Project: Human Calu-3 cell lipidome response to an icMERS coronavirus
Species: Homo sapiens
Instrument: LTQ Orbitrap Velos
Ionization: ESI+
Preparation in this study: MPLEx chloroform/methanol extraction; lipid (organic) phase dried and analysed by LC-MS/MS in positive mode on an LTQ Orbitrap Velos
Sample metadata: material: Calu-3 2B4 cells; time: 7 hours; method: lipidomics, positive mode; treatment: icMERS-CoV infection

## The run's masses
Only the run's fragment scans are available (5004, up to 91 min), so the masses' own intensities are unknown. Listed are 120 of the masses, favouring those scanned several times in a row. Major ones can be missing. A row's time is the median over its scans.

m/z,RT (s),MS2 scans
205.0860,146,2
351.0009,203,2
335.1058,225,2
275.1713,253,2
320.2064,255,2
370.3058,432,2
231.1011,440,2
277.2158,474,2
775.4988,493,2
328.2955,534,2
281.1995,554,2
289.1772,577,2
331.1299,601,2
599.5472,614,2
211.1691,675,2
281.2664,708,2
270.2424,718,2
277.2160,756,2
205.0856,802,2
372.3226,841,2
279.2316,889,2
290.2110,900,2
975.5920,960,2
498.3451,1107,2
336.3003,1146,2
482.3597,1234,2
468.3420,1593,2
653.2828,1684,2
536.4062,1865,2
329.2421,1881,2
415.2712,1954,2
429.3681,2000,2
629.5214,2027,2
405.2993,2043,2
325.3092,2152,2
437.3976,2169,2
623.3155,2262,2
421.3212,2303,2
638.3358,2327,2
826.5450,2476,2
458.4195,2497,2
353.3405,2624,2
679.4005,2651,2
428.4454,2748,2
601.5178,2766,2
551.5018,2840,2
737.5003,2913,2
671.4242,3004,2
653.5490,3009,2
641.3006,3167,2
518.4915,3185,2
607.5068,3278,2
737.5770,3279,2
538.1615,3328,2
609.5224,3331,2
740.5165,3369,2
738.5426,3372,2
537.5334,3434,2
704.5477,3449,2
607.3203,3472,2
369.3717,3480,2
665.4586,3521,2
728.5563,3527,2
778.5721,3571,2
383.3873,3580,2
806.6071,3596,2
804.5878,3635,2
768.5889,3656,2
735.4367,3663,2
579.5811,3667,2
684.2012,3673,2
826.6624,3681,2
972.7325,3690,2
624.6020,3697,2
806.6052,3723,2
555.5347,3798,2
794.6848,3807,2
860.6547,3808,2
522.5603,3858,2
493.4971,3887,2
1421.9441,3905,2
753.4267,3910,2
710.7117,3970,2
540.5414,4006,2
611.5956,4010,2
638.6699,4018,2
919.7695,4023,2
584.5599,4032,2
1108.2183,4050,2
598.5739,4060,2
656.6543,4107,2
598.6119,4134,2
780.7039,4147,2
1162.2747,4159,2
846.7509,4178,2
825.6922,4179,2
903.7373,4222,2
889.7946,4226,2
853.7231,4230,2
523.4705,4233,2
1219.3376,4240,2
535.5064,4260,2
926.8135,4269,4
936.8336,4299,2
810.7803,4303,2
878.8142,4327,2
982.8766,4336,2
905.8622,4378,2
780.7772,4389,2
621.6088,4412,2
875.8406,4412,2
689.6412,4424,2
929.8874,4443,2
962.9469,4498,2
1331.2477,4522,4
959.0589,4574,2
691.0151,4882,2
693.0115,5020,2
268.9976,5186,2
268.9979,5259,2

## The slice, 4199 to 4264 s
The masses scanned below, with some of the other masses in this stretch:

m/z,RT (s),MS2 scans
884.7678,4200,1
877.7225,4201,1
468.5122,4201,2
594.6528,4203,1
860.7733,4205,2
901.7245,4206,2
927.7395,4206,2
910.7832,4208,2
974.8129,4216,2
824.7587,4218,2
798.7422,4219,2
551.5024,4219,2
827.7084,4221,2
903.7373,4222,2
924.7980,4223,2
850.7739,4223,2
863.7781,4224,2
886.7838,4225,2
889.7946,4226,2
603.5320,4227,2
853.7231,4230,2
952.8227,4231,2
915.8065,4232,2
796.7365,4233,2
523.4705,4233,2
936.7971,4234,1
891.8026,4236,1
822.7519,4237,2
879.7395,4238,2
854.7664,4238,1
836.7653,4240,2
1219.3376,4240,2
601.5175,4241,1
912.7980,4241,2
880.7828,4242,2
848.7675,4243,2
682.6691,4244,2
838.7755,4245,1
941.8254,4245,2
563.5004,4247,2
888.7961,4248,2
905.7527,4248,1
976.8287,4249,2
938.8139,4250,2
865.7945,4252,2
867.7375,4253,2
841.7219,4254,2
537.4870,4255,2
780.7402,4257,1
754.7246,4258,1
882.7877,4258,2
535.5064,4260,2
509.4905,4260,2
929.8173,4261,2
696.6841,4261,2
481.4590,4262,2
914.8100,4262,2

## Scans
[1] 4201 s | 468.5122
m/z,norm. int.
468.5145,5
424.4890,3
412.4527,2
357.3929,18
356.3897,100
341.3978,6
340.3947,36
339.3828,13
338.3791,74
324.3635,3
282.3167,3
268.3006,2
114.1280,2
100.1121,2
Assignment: Best ion formula, uncertain: C31H66NO+.

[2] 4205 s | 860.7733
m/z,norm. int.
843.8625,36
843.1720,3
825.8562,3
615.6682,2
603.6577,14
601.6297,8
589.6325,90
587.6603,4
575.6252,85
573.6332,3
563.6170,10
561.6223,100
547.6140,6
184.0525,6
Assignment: Best ion formula, uncertain: C54H102NO6+.

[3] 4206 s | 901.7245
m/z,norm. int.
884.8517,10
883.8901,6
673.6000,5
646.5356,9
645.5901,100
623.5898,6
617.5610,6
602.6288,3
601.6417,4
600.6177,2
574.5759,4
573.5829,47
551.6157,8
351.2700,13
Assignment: Best ion formula, uncertain: C57H98NaO6+. This scan alone may not settle the call.

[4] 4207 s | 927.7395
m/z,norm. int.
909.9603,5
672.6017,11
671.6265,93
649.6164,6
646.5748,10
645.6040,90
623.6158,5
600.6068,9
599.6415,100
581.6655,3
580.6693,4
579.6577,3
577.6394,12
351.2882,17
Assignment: The ion is C59H100NaO6+. This scan alone may not settle the call.

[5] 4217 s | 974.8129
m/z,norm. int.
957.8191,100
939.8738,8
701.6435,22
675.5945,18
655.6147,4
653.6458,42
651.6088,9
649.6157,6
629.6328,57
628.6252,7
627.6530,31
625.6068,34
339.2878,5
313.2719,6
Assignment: Best ion formula, uncertain: C63H108NO6+. Likely class: Glycerolipids.

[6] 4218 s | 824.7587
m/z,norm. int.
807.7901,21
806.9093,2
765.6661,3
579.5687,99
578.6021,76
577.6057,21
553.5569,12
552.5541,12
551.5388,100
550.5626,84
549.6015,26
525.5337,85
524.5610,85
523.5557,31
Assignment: Best ion formula, uncertain: C51H100NO6+. What was isolated is the M+2 isotope of that ion.

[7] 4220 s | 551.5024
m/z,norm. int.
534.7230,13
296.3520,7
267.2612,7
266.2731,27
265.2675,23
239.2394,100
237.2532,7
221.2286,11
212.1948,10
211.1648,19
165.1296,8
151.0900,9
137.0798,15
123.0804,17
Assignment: The ion is C35H67O4+. This scan alone may not settle the call. Much of the strong signal is not assigned to this ion.

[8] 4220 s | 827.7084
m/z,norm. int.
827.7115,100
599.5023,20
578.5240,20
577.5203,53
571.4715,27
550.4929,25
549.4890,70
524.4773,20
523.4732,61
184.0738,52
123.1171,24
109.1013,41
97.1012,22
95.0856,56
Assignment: Low-mass fragments fit 123.1171 C9H15+, 109.1013 C8H13+, 97.1012 C7H13+, 95.0856 C7H11+.

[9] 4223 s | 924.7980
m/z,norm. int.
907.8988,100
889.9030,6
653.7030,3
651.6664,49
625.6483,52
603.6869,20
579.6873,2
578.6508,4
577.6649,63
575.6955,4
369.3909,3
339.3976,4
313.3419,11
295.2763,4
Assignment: Peaks explained: 651.6664 C43H87O3+, 625.6483 C41H85O3+, 577.6649 C41H85+. Best ion formula, uncertain: C59H106NO6+.

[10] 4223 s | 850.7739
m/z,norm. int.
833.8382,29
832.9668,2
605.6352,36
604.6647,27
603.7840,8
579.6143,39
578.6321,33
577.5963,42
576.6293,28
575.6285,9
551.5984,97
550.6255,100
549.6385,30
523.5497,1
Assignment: Best ion formula, uncertain: C53H102NO6+. What was isolated is the M+2 isotope of that ion.

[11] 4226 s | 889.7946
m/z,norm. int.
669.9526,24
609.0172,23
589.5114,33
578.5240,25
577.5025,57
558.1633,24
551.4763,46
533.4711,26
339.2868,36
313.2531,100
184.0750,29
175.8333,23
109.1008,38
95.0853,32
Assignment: Best ion formula, uncertain: C55H105N2O6+. This ion alone may not settle the call.

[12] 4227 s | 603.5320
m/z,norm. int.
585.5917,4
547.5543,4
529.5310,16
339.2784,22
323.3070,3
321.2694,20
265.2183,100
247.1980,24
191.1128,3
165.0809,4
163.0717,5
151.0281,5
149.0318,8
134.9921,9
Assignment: The ion is C39H71O4+. This scan alone may not settle the call.

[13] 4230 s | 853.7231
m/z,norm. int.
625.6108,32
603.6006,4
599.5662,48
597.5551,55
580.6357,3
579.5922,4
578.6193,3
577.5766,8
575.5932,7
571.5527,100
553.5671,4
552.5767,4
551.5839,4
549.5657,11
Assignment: The ion is C53H98NaO6+. This scan alone may not settle the call.

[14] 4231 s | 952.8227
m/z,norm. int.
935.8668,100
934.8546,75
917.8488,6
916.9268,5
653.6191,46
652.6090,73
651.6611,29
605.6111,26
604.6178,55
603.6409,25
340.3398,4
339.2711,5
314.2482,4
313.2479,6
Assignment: Best ion formula, uncertain: C61H108NO6+. What was isolated is the M+2 isotope of that ion.

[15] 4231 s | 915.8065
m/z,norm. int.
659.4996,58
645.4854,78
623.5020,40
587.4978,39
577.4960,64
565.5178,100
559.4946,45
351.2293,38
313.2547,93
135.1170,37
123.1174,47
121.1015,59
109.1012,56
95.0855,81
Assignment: Low-mass fragments fit 135.1170 C10H15+, 123.1174 C9H15+, 121.1015 C9H13+, 109.1012 C8H13+, 95.0855 C7H11+.

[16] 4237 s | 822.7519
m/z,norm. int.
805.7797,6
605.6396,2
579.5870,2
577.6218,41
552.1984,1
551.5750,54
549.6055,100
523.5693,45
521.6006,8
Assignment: Best ion formula, uncertain: C51H100NO6+. This scan alone may not settle the call.

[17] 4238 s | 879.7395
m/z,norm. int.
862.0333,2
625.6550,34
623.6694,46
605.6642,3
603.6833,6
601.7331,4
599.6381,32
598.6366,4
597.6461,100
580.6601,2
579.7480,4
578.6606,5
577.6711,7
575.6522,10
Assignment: Best ion formula, uncertain: C57H99O6+. This scan alone may not settle the call.

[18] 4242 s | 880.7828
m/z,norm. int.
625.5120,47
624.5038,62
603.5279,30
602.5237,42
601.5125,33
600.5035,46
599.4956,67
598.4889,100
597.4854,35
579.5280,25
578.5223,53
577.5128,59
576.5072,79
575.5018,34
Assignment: Unknown.

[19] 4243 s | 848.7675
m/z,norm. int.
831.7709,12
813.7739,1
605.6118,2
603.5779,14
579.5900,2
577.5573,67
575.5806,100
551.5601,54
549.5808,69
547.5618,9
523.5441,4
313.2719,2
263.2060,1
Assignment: Best ion formula, uncertain: C53H102NO6+. This scan alone may not settle the call.

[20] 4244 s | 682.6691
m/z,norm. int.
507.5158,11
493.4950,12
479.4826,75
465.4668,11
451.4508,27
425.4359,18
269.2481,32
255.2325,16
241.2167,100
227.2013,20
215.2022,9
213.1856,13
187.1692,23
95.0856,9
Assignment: Assigned product ions: 479.4826 C32H63O2+, 451.4508 C30H59O2+, 269.2481 C17H33O2+, 241.2167 C15H29O2+. [M+NH4]+ of C43H84O4; a weak lead is 9-hexadecanoyloxyheptacosanoic acid, CCCCCCCCCCCCCCCCCCC(CCCCCCCC(=O)O)OC(=O)CCCCCCCCCCCCCCC or something close to it.

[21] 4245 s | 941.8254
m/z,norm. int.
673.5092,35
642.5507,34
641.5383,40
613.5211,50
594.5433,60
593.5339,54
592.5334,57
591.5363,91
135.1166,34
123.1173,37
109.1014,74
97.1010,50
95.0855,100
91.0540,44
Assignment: Best ion formula, uncertain: C59H109N2O6+. This ion alone may not settle the call.

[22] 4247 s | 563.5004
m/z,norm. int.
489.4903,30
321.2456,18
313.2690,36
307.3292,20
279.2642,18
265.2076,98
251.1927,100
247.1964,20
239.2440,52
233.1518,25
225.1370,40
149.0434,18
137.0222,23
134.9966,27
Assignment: The ion is C36H67O4+. This scan alone may not settle the call.

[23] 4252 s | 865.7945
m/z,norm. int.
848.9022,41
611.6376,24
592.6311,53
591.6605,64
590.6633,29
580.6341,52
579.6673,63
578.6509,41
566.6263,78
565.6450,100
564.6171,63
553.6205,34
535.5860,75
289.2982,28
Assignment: Best ion formula, uncertain: C53H105N2O6+. This ion alone may not settle the call.

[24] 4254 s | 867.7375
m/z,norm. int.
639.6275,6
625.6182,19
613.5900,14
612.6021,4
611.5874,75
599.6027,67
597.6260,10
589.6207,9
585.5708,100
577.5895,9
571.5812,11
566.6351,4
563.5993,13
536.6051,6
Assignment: The ion is C54H100NaO6+. This scan alone may not settle the call.

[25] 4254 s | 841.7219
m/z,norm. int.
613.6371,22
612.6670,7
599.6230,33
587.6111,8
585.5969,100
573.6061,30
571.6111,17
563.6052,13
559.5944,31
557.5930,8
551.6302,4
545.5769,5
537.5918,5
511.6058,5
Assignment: The ion is C52H98NaO6+. This scan alone may not settle the call.

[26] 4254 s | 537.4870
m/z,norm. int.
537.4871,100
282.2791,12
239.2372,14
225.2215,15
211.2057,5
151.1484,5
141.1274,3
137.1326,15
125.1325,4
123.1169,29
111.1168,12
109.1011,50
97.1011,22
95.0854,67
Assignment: Best ion formula, uncertain: C34H65O4+.

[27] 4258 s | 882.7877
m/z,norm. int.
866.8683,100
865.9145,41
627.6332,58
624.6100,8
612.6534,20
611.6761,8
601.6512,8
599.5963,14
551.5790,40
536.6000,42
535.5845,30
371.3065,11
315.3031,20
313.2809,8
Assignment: Best ion formula, uncertain: C57H104NO5+.

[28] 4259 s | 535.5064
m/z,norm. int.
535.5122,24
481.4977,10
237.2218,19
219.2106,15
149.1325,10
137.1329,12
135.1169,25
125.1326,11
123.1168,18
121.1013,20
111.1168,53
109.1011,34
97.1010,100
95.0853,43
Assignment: Best ion formula, uncertain: C35H67O3+.

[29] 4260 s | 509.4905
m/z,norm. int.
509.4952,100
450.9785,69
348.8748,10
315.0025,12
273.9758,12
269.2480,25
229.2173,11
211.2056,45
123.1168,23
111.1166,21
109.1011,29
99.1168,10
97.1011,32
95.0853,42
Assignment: Low-mass fragments fit 123.1168 C9H15+, 111.1166 C8H15+, 109.1011 C8H13+, 97.1011 C7H13+, 95.0853 C7H11+.

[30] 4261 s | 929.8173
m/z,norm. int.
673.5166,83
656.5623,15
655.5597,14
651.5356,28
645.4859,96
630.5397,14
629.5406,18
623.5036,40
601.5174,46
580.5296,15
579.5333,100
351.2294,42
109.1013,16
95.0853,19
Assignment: Low-mass fragments fit 109.1013 C8H13+, 95.0853 C7H11+.

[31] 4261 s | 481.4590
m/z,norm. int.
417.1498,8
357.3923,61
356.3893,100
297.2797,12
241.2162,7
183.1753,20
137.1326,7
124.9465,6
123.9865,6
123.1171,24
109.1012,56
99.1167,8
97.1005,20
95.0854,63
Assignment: Low-mass fragments fit 137.1326 C10H17+, 123.1171 C9H15+, 109.1012 C8H13+, 99.1167 C7H15+, 95.0854 C7H11+.

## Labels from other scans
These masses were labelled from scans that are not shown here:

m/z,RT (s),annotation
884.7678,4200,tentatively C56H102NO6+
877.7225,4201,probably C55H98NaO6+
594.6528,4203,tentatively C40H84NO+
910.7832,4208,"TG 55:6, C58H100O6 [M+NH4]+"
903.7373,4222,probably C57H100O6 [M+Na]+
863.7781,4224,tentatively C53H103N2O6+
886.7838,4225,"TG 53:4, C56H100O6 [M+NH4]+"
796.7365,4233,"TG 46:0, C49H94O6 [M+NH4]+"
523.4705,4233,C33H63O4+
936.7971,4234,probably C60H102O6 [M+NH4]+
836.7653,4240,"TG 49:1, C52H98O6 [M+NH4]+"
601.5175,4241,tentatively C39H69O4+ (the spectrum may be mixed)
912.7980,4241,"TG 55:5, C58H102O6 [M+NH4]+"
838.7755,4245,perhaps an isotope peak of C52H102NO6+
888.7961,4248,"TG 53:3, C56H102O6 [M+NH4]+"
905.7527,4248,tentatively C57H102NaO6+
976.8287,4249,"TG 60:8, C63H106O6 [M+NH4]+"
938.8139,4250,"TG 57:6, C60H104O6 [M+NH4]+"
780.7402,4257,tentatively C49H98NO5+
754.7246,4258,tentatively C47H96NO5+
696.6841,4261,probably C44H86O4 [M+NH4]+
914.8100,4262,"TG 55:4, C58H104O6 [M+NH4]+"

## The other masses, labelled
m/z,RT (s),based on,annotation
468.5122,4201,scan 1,tentatively C31H66NO+
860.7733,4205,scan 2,tentatively C54H102NO6+
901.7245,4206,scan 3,tentatively C57H98NaO6+
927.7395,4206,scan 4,probably C59H100NaO6+
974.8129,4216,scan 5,tentatively C63H108NO6+
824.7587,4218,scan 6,perhaps an isotope peak of C51H100NO6+
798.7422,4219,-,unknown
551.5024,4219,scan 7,probably C35H67O4+ (the spectrum may be mixed)
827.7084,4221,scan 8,unknown
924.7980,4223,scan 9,tentatively C59H106NO6+
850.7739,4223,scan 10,perhaps an isotope peak of C53H102NO6+
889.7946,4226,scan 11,tentatively C55H105N2O6+
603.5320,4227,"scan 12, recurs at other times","probably C39H71O4+ (perhaps background, or a peak's tail)"
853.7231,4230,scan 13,probably C53H98NaO6+
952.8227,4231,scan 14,perhaps an isotope peak of C61H108NO6+
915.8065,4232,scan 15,unknown
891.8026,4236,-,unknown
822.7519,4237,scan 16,tentatively C51H100NO6+
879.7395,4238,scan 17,tentatively C57H99O6+
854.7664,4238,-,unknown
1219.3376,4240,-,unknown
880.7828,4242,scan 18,unknown
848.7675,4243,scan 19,tentatively C53H102NO6+
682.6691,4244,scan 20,"tentatively 9-hexadecanoyloxyheptacosanoic acid or an isomer, C43H84O4 [M+NH4]+"
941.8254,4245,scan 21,tentatively C59H109N2O6+
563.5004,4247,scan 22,probably C36H67O4+
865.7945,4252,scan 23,tentatively C53H105N2O6+
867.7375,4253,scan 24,probably C54H100NaO6+
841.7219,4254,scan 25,probably C52H98NaO6+
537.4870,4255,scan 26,tentatively C34H65O4+
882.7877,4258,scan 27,tentatively C57H104NO5+
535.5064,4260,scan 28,tentatively C35H67O3+
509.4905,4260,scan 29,unknown
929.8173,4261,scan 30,unknown
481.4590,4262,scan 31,unknown